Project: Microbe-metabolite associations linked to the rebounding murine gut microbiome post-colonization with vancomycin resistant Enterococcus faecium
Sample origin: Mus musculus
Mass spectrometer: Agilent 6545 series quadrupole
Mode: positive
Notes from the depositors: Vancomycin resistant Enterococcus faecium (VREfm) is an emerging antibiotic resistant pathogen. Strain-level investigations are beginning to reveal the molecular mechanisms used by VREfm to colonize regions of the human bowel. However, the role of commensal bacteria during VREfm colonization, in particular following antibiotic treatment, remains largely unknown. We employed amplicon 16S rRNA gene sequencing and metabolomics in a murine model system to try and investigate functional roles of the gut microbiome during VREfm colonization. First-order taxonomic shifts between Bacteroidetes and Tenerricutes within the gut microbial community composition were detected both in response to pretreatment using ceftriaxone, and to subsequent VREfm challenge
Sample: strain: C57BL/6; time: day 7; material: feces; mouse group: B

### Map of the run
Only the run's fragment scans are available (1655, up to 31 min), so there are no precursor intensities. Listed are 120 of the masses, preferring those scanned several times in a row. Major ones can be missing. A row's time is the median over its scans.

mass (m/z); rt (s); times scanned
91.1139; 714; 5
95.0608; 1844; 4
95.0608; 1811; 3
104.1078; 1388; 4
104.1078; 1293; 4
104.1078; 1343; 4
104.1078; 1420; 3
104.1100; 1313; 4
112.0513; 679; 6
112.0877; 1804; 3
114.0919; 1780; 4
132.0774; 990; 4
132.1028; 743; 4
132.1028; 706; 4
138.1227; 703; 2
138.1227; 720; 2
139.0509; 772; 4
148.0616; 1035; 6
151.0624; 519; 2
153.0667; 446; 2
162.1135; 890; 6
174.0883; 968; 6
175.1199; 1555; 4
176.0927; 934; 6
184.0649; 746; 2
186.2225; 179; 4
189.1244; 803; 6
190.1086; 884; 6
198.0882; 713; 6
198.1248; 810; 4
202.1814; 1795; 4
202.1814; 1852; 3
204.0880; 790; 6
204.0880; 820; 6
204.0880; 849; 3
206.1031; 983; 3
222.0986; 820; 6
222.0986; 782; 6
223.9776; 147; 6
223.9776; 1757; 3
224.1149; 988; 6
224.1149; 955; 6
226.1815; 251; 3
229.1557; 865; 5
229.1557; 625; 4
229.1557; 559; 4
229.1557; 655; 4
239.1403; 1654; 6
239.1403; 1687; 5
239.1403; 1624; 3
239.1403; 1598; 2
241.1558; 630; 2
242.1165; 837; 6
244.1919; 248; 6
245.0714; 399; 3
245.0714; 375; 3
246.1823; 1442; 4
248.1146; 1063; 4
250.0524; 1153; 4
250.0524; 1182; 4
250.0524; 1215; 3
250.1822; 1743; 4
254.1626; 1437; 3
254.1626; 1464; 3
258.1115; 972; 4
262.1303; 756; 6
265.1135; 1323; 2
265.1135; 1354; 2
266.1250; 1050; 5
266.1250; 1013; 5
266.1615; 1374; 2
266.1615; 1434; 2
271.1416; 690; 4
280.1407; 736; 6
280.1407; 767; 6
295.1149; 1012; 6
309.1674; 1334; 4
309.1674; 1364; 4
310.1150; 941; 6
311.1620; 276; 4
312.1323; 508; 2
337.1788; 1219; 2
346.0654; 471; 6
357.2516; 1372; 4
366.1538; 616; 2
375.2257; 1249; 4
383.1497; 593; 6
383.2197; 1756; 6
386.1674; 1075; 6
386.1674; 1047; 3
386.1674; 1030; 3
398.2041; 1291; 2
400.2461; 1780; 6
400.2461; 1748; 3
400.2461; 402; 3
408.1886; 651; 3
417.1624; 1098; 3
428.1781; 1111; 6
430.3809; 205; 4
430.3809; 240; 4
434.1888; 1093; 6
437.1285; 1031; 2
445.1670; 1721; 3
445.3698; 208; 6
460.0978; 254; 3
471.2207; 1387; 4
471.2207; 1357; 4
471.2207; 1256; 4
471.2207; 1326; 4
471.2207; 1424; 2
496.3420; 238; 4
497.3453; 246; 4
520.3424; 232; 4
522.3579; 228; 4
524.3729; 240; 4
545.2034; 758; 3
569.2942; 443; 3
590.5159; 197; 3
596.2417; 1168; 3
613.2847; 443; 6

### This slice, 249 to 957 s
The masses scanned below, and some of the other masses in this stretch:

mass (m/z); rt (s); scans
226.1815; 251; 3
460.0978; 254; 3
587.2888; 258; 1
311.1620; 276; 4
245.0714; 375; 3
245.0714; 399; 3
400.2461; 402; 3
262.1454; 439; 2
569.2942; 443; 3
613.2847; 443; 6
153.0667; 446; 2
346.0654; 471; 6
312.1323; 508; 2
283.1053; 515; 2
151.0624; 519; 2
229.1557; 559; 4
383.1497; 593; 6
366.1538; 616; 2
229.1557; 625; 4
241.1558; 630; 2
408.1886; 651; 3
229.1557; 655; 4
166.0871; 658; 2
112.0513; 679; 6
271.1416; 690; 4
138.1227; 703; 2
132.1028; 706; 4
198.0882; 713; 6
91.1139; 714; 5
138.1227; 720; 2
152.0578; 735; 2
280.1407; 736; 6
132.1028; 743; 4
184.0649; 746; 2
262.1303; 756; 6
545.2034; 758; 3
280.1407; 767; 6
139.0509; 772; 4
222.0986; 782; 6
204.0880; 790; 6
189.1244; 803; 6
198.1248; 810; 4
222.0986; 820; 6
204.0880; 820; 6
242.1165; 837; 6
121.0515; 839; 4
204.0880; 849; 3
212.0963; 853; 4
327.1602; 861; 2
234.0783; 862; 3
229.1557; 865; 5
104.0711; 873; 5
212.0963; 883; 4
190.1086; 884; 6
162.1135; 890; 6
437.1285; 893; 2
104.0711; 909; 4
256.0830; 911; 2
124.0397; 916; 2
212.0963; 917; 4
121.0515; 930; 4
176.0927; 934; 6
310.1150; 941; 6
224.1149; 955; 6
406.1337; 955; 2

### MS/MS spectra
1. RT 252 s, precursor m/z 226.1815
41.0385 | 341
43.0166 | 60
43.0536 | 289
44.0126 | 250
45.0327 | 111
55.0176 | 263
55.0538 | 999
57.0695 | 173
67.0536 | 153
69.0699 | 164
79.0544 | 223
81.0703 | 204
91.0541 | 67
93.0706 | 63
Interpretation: Ion formula C13H24NO2+; adduct and structure open. Confidence 0.99.
Fragment ions: 93.0706 C7H9+; 91.0541 C7H7+; 81.0703 C6H9+; 79.0544 C6H7+; 69.0699 C5H9+; 67.0536 C5H7+; 57.0695 C4H9+; 55.0538 C4H7+; 55.0176 C3H3O+; 45.0327 C2H5O+; 44.0126 CH2NO+; 43.0536 C3H7+; 41.0385 C3H5+

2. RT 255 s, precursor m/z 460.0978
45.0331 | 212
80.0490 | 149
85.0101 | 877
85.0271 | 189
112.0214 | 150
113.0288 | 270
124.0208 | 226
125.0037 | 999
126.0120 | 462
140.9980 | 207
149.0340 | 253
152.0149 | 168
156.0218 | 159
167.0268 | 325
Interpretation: Ion C16H22N5O7S2+, likely [M+H]+ of C16H21N5O7S2; structure open. Confidence 0.94.
Fragment ions: 167.0268 C7H7N2OS+; 156.0218 C5H6N3OS+; 152.0149 C5H4N4S+•; 149.0340 C7H5N2O2+; 140.9980 C4H3N3OS+•; 126.0120 C4H4N3S+; 125.0037 C4H3N3S+•; 124.0208 C6H6NS+; 112.0214 C5H6NS+; 85.0101 C4H5S+; 80.0490 C5H6N+; 45.0331 C2H5O+

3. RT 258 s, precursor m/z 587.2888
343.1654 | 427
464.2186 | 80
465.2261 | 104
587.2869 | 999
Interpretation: Ion C33H39N4O6+, likely [M+H]+ of C33H38N4O6; structure open. Confidence 0.99. Likely class: Tetrapyrroles and derivatives.
Fragment ions: 587.2869 C33H39N4O6+ (precursor); 343.1654 C19H23N2O4+
Candidates for C33H38N4O6 [M+H]+, with the chance of each: C=CC1=C(C)C(Cc2[nH]c(C=C3N=C(CC4NC(=O)C(C)=C4C=C)C(C)=C3CCC(=O)O)c(CCC(=O)O)c2C)NC1=O (in silico), p=0.15; something else, p=0.85

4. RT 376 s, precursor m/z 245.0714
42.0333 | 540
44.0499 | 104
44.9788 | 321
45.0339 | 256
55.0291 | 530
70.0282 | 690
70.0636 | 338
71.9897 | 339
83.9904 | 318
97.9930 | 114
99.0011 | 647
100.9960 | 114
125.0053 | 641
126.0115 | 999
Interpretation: Ion C8H13N4O3S+, likely [M+H]+ of C8H12N4O3S; structure open. Confidence 0.93.
Fragment ions: 126.0115 C4H4N3S+; 125.0053 C6H5OS+; 99.0011 C3H3N2S+; 97.9930 C3H2N2S+•; 83.9904 C3H2NS+; 71.9897 C2H2NS+; 70.0282 C3H4NO+; 55.0291 C2H3N2+; 45.0339 C2H5O+; 44.9788 CHS+; 44.0499 C2H6N+; 42.0333 C2H4N+
Candidates for C8H12N4O3S [M+H]+, with the chance of each: CON=C(C(=O)NCCO)c1csc(N)n1, p=0.46; something else, p=0.54

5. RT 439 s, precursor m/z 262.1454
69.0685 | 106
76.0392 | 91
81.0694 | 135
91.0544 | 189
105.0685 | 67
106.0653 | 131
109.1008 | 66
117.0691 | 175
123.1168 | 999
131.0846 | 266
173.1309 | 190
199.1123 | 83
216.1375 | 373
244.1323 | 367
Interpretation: Ion C15H20NO3+, likely [M+H]+ of C15H19NO3; structure open. Confidence 0.88.
Fragment ions: 244.1323 C15H18NO2+; 216.1375 C14H18NO+; 199.1123 C14H15O+; 131.0846 C10H11+; 123.1168 C9H15+; 117.0691 C9H9+; 109.1008 C8H13+; 106.0653 C7H8N+; 91.0544 C7H7+; 81.0694 C6H9+; 76.0392 C2H6NO2+

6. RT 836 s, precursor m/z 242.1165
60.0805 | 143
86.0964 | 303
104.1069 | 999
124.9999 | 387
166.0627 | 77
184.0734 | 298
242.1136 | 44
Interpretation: Ion C8H21NO5P+, likely [M+H]+ of C8H20NO5P; structure open. Confidence 0.70.
Fragment ions: 242.1136 C8H21NO5P+ (precursor); 184.0734 C5H15NO4P+; 166.0627 C5H13NO3P+; 124.9999 C2H6O4P+; 104.1069 C5H14NO+; 86.0964 C5H12N+; 60.0805 C3H10N+
Candidates, with the chance of each: C[N+](C)(C)CCOP(=O)(O)OCCCO as [M+H]+, p=0.17; CC(O)COP(=O)([O-])OCC[N+](C)(C)C as [M+H]+ (in silico), p=0.10; CC(CO)OP(=O)([O-])OCC[N+](C)(C)C as [M+H]+ (in silico), p=0.05; something else, p=0.68

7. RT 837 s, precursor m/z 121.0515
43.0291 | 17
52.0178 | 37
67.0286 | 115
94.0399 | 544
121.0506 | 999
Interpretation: [M+H]+ of C5H4N4, probably Purine, c1ncc2nc[nH]c2n1. Confidence 0.86.
Fragment ions: 121.0506 C5H5N4+ (precursor); 94.0399 C4H4N3+; 67.0286 C3H3N2+; 52.0178 C3H2N+
Candidates for C5H4N4 [M+H]+, with the chance of each: Purine, c1ncc2nc[nH]c2n1, p=0.86; something else, p=0.14

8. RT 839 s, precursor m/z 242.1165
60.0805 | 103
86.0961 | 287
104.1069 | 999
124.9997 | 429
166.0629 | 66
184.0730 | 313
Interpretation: Ion C8H21NO5P+, likely [M+H]+ of C8H20NO5P; structure open. Confidence 0.70.
Fragment ions: 184.0730 C5H15NO4P+; 166.0629 C5H13NO3P+; 124.9997 C2H6O4P+; 104.1069 C5H14NO+; 86.0961 C5H12N+; 60.0805 C3H10N+
Candidates, with the chance of each: C[N+](C)(C)CCOP(=O)(O)OCCCO as [M+H]+, p=0.17; CC(O)COP(=O)([O-])OCC[N+](C)(C)C as [M+H]+ (in silico), p=0.10; CC(CO)OP(=O)([O-])OCC[N+](C)(C)C as [M+H]+ (in silico), p=0.05; something else, p=0.68

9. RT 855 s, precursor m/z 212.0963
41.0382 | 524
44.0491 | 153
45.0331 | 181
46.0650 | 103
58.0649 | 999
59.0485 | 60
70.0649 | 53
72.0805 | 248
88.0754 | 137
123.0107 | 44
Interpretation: [M]+ of C7H18NO4S, probably C[N+](C)(CCO)CCCS(=O)(=O)[O-]. Confidence 0.81. Likely class: Organic sulfonic acids and derivatives.
Fragment ions: 123.0107 C3H7O3S+; 88.0754 C4H10NO+; 72.0805 C4H10N+; 70.0649 C4H8N+; 59.0485 C3H7O+; 58.0649 C3H8N+ dimethyliminium; 46.0650 C2H8N+; 45.0331 C2H5O+; 44.0491 C2H6N+; 41.0382 C3H5+
Candidates for C7H17NO4S [M]+, with the chance of each: C[N+](C)(CCO)CCCS(=O)(=O)[O-], p=0.81; something else, p=0.19

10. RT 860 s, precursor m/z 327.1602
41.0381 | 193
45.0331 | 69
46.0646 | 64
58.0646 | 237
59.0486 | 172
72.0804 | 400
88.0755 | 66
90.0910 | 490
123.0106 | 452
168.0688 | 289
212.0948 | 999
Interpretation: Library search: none. Formula candidates: C12H27N2O6S+ 0.77. If right, neutral C12H26N2O6S, [M+H]+. If C12H27N2O6S+: fragment formulas: 212.0948 C7H18NO4S+, 168.0688 C5H14NO3S+, 123.0106 C3H7O3S+, 90.0910 C4H12NO+, 88.0755 C4H10NO+, 72.0804 C4H10N+, 59.0486 C3H7O+, 58.0646 C3H8N+, 46.0646 C2H8N+, 45.0331 C2H5O+, 41.0381 C3H5+.

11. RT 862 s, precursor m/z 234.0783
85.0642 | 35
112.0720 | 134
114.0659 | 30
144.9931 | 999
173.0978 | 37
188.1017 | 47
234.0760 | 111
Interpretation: Ion C7H17NNaO4S+, likely [M+Na]+ of C7H17NO4S; structure open. Confidence 0.92. Likely class: Organic sulfonic acids and derivatives. This scan alone may not settle the call.
Fragment ions: 234.0760 C7H17NNaO4S+ (precursor); 144.9931 C3H6NaO3S+
Candidates for C7H17NO4S [M+Na]+, with the chance of each: C[N+](C)(CCO)CCCS(=O)(=O)[O-], p=0.48; something else, p=0.52

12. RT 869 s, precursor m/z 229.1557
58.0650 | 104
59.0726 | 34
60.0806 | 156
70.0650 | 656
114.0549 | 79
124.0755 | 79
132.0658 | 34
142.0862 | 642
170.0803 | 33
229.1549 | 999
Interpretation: [M]+ of C11H21N2O3; a weak lead is Tmap, CC(C(=O)N1CCCC1C(=O)[O-])[N+](C)(C)C or something close to it. Confidence 0.51. Likely class: Carboxylic acids and derivatives.
Fragment ions: 229.1549 C11H21N2O3+ (precursor); 170.0803 C8H12NO3+; 142.0862 C7H12NO2+; 132.0658 C5H10NO3+; 124.0755 C7H10NO+; 114.0549 C5H8NO2+; 70.0650 C4H8N+; 60.0806 C3H10N+; 58.0650 C3H8N+
Candidates for C11H20N2O3 [M]+, with the chance of each: Tmap, CC(C(=O)N1CCCC1C(=O)[O-])[N+](C)(C)C, p=0.45; something else, p=0.55

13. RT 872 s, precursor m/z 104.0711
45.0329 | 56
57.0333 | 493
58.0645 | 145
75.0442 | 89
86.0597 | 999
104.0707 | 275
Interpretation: [M+H]+ of C4H9NO2; a weak lead is 3-aminoisobutanoic acid, CC(CN)C(=O)O or something close to it. Confidence 0.69.
Fragment ions: 104.0707 C4H10NO2+ (precursor); 86.0597 C4H8NO+; 75.0442 C3H7O2+; 58.0645 C3H8N+; 57.0333 C3H5O+; 45.0329 C2H5O+
Candidates for C4H9NO2 [M+H]+, with the chance of each: 3-aminoisobutanoic acid, CC(CN)C(=O)O, p=0.40; something else, p=0.60

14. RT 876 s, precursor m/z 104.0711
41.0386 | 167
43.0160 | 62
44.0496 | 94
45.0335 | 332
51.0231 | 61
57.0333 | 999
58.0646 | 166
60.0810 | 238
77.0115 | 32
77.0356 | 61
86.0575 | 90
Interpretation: Likely 3-aminoisobutanoic acid, CC(CN)C(=O)O or a close isomer (C4H9NO2, [M+H]+). Confidence 0.79. Likely class: Carboxylic acids and derivatives.
Fragment ions: 60.0810 C3H10N+; 58.0646 C3H8N+; 57.0333 C3H5O+; 51.0231 C4H3+; 45.0335 C2H5O+; 44.0496 C2H6N+; 41.0386 C3H5+
Candidates for C4H9NO2 [M+H]+, with the chance of each: 3-aminoisobutanoic acid, CC(CN)C(=O)O, p=0.46; something else, p=0.54

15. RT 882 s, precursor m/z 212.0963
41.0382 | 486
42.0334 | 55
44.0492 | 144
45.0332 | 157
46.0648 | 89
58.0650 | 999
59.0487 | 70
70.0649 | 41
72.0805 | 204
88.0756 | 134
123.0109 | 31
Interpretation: [M]+ of C7H18NO4S, probably C[N+](C)(CCO)CCCS(=O)(=O)[O-]. Confidence 0.81. Likely class: Organic sulfonic acids and derivatives.
Fragment ions: 88.0756 C4H10NO+; 72.0805 C4H10N+; 70.0649 C4H8N+; 59.0487 C3H7O+; 58.0650 C3H8N+ dimethyliminium; 46.0648 C2H8N+; 45.0332 C2H5O+; 44.0492 C2H6N+; 42.0334 C2H4N+; 41.0382 C3H5+
Candidates for C7H17NO4S [M]+, with the chance of each: C[N+](C)(CCO)CCCS(=O)(=O)[O-], p=0.81; something else, p=0.19

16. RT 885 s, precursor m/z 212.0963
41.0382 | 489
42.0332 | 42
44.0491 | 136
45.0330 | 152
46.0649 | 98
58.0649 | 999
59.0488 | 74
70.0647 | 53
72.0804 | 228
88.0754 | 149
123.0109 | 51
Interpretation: [M]+ of C7H18NO4S, probably C[N+](C)(CCO)CCCS(=O)(=O)[O-]. Confidence 0.81.
Fragment ions: 123.0109 C3H7O3S+; 88.0754 C4H10NO+; 72.0804 C4H10N+; 70.0647 C4H8N+; 59.0488 C3H7O+; 58.0649 C3H8N+ dimethyliminium; 46.0649 C2H8N+; 45.0330 C2H5O+; 44.0491 C2H6N+; 42.0332 C2H4N+; 41.0382 C3H5+
Candidates for C7H17NO4S [M]+, with the chance of each: C[N+](C)(CCO)CCCS(=O)(=O)[O-], p=0.81; something else, p=0.19

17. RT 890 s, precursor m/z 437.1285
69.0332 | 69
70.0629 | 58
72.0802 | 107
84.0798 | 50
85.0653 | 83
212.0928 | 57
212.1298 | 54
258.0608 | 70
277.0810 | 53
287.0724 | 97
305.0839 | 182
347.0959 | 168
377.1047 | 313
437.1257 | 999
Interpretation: Best ion formula, uncertain: C24H22ClN2O4+. Confidence 0.54.
Fragment ions: 437.1257 C24H22ClN2O4+ (precursor); 377.1047 C22H18ClN2O2+; 305.0839 C19H14ClN2+; 212.1298 C14H16N2+•; 85.0653 C5H9O+; 84.0798 C5H10N+; 72.0802 C4H10N+; 69.0332 C4H5O+

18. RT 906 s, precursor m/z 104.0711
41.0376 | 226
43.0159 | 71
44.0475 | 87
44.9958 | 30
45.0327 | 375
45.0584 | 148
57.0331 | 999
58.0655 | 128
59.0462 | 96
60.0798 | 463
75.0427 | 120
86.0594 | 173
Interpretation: Ion C4H10NO2+, likely [M+H]+ of C4H9NO2; structure open. This scan alone may not settle the call. Confidence 0.92.
Fragment ions: 86.0594 C4H8NO+; 60.0798 C3H10N+; 58.0655 C3H8N+; 57.0331 C3H5O+; 45.0327 C2H5O+; 41.0376 C3H5+
Candidates, with the chance of each: 3-aminoisobutanoic acid, CC(CN)C(=O)O as [M+H]+, p=0.09; carboxy(trimethyl)azanium, C[N+](C)(C)C(=O)O as [M]+, p=0.05; gamma-Aminobutyric acid, NCCCC(=O)O as [M+H]+, p=0.03; something else, p=0.83

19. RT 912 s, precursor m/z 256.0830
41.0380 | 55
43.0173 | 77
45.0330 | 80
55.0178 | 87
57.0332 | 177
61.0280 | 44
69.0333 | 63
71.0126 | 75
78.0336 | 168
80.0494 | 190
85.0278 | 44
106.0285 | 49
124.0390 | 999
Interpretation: [M]+ of C11H14NO6, probably ribosylnicotinic acid, O=C([O-])c1ccc[n+](C2OC(CO)C(O)C2O)c1. Confidence 0.79. Likely class: Organooxygen compounds.
Fragment ions: 124.0390 C6H6NO2+ from *[n+]1cccc(C(=O)[O-])c1; 106.0285 C6H4NO+; 85.0278 C4H5O2+; 80.0494 C5H6N+; 78.0336 C5H4N+; 71.0126 C3H3O2+; 69.0333 C4H5O+; 61.0280 C2H5O2+; 57.0332 C3H5O+; 55.0178 C3H3O+; 45.0330 C2H5O+; 43.0173 C2H3O+; 41.0380 C3H5+
Candidates, with the chance of each: ribosylnicotinic acid, O=C([O-])c1ccc[n+](C2OC(CO)C(O)C2O)c1 as [M]+, p=0.79; O=C([O-])c1ccc[n+](C2OCC(O)C(O)C2O)c1 as [M+H]+, p=0.04; something else, p=0.17

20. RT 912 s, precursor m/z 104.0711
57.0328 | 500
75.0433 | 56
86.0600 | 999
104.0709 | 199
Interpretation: [M+H]+ of C4H9NO2; a weak lead is 3-aminoisobutanoic acid, CC(CN)C(=O)O or something close to it. Confidence 0.69.
Fragment ions: 104.0709 C4H10NO2+ (precursor); 86.0600 C4H8NO+; 75.0433 C3H7O2+; 57.0328 C3H5O+
Candidates for C4H9NO2 [M+H]+, with the chance of each: 3-aminoisobutanoic acid, CC(CN)C(=O)O, p=0.39; something else, p=0.61

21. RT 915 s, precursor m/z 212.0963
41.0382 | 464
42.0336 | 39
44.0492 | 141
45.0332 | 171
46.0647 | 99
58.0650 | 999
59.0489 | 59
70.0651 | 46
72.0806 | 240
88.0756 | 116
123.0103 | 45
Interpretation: [M]+ of C7H18NO4S, probably C[N+](C)(CCO)CCCS(=O)(=O)[O-]. Confidence 0.81. Likely class: Organic sulfonic acids and derivatives.
Fragment ions: 123.0103 C3H7O3S+; 88.0756 C4H10NO+; 72.0806 C4H10N+; 70.0651 C4H8N+; 59.0489 C3H7O+; 58.0650 C3H8N+ dimethyliminium; 46.0647 C2H8N+; 45.0332 C2H5O+; 44.0492 C2H6N+; 41.0382 C3H5+
Candidates for C7H17NO4S [M]+, with the chance of each: C[N+](C)(CCO)CCCS(=O)(=O)[O-], p=0.81; something else, p=0.19

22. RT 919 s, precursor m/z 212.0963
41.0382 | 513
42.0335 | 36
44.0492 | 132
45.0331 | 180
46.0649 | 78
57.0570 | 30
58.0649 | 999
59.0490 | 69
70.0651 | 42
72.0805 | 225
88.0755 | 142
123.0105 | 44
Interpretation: [M]+ of C7H18NO4S, probably C[N+](C)(CCO)CCCS(=O)(=O)[O-]. Confidence 0.81. Likely class: Organic sulfonic acids and derivatives.
Fragment ions: 123.0105 C3H7O3S+; 88.0755 C4H10NO+; 72.0805 C4H10N+; 70.0651 C4H8N+; 59.0490 C3H7O+; 58.0649 C3H8N+ dimethyliminium; 46.0649 C2H8N+; 45.0331 C2H5O+; 44.0492 C2H6N+; 41.0382 C3H5+
Candidates for C7H17NO4S [M]+, with the chance of each: C[N+](C)(CCO)CCCS(=O)(=O)[O-], p=0.81; something else, p=0.19

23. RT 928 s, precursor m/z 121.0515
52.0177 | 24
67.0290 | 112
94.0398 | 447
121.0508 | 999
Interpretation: [M+H]+ of C5H4N4, probably Purine, c1ncc2nc[nH]c2n1. Confidence 0.86.
Fragment ions: 121.0508 C5H5N4+ (precursor); 94.0398 C4H4N3+; 67.0290 C3H3N2+; 52.0177 C3H2N+
Candidates for C5H4N4 [M+H]+, with the chance of each: Purine, c1ncc2nc[nH]c2n1, p=0.86; something else, p=0.14

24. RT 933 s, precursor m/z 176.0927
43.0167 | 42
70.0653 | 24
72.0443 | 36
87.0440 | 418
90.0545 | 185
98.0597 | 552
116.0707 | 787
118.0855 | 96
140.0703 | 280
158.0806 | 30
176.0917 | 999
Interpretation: [M+H]+ of C7H13NO4, probably Spermidic acid, O=C(O)CCCNCCC(=O)O. Confidence 0.71. Likely class: Carboxylic acids and derivatives.
Fragment ions: 176.0917 C7H14NO4+ (precursor); 140.0703 C7H10NO2+; 118.0855 C5H12NO2+; 116.0707 C5H10NO2+; 98.0597 C5H8NO+; 90.0545 C3H8NO2+; 87.0440 C4H7O2+ from *CCCC(=O)O; 72.0443 C3H6NO+
Candidates for C7H13NO4 [M+H]+, with the chance of each: Spermidic acid, O=C(O)CCCNCCC(=O)O, p=0.71; something else, p=0.29

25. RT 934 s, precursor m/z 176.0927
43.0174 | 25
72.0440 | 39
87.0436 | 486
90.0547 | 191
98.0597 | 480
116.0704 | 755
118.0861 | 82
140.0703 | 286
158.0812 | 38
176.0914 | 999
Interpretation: [M+H]+ of C7H13NO4, probably Spermidic acid, O=C(O)CCCNCCC(=O)O. Confidence 0.71. Likely class: Carboxylic acids and derivatives.
Fragment ions: 176.0914 C7H14NO4+ (precursor); 158.0812 C7H12NO3+; 140.0703 C7H10NO2+; 118.0861 C5H12NO2+; 116.0704 C5H10NO2+; 98.0597 C5H8NO+; 90.0547 C3H8NO2+; 87.0436 C4H7O2+ from *CCCC(=O)O; 72.0440 C3H6NO+
Candidates for C7H13NO4 [M+H]+, with the chance of each: Spermidic acid, O=C(O)CCCNCCC(=O)O, p=0.71; something else, p=0.29

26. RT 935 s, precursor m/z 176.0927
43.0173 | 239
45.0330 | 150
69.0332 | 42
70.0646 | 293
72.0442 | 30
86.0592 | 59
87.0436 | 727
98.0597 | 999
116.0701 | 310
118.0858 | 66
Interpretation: [M+H]+ of C7H13NO4, probably Spermidic acid, O=C(O)CCCNCCC(=O)O. Confidence 0.71. Likely class: Carboxylic acids and derivatives.
Fragment ions: 118.0858 C5H12NO2+; 116.0701 C5H10NO2+; 98.0597 C5H8NO+; 87.0436 C4H7O2+ from *CCCC(=O)O; 86.0592 C4H8NO+; 70.0646 C4H8N+; 69.0332 C4H5O+; 45.0330 C2H5O+; 43.0173 C2H3O+
Candidates for C7H13NO4 [M+H]+, with the chance of each: Spermidic acid, O=C(O)CCCNCCC(=O)O, p=0.71; something else, p=0.29

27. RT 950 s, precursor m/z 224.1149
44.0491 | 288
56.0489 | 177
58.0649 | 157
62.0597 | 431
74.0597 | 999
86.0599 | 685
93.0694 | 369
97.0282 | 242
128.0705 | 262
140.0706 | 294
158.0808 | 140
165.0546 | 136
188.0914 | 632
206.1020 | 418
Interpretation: Ion C8H18NO6+, likely [M+H]+ of C8H17NO6; structure open. Confidence 0.76. Likely class: Organooxygen compounds.
Fragment ions: 206.1020 C8H16NO5+; 188.0914 C8H14NO4+; 158.0808 C7H12NO3+; 140.0706 C7H10NO2+; 128.0705 C6H10NO2+; 97.0282 C5H5O2+; 93.0694 C7H9+; 86.0599 C4H8NO+; 74.0597 C3H8NO+; 62.0597 C2H8NO+; 58.0649 C3H8N+; 56.0489 C3H6N+; 44.0491 C2H6N+

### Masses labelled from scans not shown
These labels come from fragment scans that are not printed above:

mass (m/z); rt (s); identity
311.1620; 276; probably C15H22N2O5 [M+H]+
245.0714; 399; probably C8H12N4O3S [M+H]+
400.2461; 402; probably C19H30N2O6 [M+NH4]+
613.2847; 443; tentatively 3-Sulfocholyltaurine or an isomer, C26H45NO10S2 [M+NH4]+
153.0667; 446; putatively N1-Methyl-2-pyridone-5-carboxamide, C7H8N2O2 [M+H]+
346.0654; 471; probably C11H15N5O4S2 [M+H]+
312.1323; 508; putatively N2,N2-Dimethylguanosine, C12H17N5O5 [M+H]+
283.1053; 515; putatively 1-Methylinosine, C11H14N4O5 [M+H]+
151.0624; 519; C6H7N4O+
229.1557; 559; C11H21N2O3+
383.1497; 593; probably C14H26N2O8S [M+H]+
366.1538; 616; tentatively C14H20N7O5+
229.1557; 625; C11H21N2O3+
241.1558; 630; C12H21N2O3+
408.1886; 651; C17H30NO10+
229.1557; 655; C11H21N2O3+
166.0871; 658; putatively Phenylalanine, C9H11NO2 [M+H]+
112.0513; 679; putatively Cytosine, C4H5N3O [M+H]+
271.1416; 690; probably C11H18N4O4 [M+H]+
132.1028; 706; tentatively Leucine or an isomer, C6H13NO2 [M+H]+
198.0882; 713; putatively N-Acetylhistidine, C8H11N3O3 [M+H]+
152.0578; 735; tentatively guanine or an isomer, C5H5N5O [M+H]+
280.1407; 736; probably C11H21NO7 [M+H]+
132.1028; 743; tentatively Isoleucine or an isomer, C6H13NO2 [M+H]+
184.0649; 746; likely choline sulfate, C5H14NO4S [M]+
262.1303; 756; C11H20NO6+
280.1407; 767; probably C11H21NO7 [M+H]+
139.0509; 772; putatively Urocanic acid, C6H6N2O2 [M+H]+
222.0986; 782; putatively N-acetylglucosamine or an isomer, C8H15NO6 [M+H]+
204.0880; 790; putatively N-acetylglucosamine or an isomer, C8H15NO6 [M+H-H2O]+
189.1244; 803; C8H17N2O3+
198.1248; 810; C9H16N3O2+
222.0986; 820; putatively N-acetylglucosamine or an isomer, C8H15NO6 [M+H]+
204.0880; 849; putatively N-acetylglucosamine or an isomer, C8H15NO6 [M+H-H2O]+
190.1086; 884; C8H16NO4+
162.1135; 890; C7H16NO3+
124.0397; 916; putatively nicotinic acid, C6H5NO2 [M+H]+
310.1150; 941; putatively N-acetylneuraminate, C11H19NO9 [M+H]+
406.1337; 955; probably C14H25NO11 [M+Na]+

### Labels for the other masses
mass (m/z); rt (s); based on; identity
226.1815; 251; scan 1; C13H24NO2+
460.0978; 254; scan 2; probably C16H21N5O7S2 [M+H]+
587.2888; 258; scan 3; probably C33H38N4O6 [M+H]+
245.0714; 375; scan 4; probably C8H12N4O3S [M+H]+
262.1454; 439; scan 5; probably C15H19NO3 [M+H]+
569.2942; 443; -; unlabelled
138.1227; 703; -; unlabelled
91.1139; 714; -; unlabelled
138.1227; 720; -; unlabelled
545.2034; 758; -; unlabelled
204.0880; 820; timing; probably [M+H-H2O]+ of the molecule that gives 222.0986 (putatively N-acetylglucosamine or an isomer)
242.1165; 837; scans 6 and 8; probably C8H20NO5P [M+H]+
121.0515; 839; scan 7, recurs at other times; likely Purine, C5H4N4 [M+H]+ (perhaps background, or a peak's tail)
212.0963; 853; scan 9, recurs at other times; likely C[N+](C)(CCO)CCCS(=O)(=O)[O-], C7H18NO4S [M]+, usually a lab contaminant (perhaps background, or a peak's tail)
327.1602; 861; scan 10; unlabelled
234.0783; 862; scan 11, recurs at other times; probably C7H17NO4S [M+Na]+ (perhaps background, or a peak's tail)
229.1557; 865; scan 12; tentatively Tmap or an isomer, C11H21N2O3 [M]+
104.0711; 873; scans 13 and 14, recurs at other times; likely 3-aminoisobutanoic acid or an isomer, C4H9NO2 [M+H]+ (perhaps background, or a peak's tail)
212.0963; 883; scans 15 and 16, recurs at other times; likely C[N+](C)(CCO)CCCS(=O)(=O)[O-], C7H18NO4S [M]+, usually a lab contaminant (perhaps background, or a peak's tail)
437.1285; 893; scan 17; tentatively C24H22ClN2O4+
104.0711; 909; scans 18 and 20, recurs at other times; tentatively 3-aminoisobutanoic acid or an isomer, C4H9NO2 [M+H]+ (perhaps background, or a peak's tail)
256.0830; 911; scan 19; likely ribosylnicotinic acid, C11H14NO6 [M]+
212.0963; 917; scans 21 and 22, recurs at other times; likely C[N+](C)(CCO)CCCS(=O)(=O)[O-], C7H18NO4S [M]+, usually a lab contaminant (perhaps background, or a peak's tail)
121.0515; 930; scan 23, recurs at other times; likely Purine, C5H4N4 [M+H]+ (perhaps background, or a peak's tail)
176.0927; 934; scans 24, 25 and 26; likely Spermidic acid, C7H13NO4 [M+H]+
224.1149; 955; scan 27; probably C8H17NO6 [M+H]+

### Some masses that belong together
- At 820 s, 2 masses probably come from one molecule, putatively N-acetylglucosamine or an isomer (C8H15NO6): 222.0986 [M+H]+ and 204.0880 [M+H-H2O]+.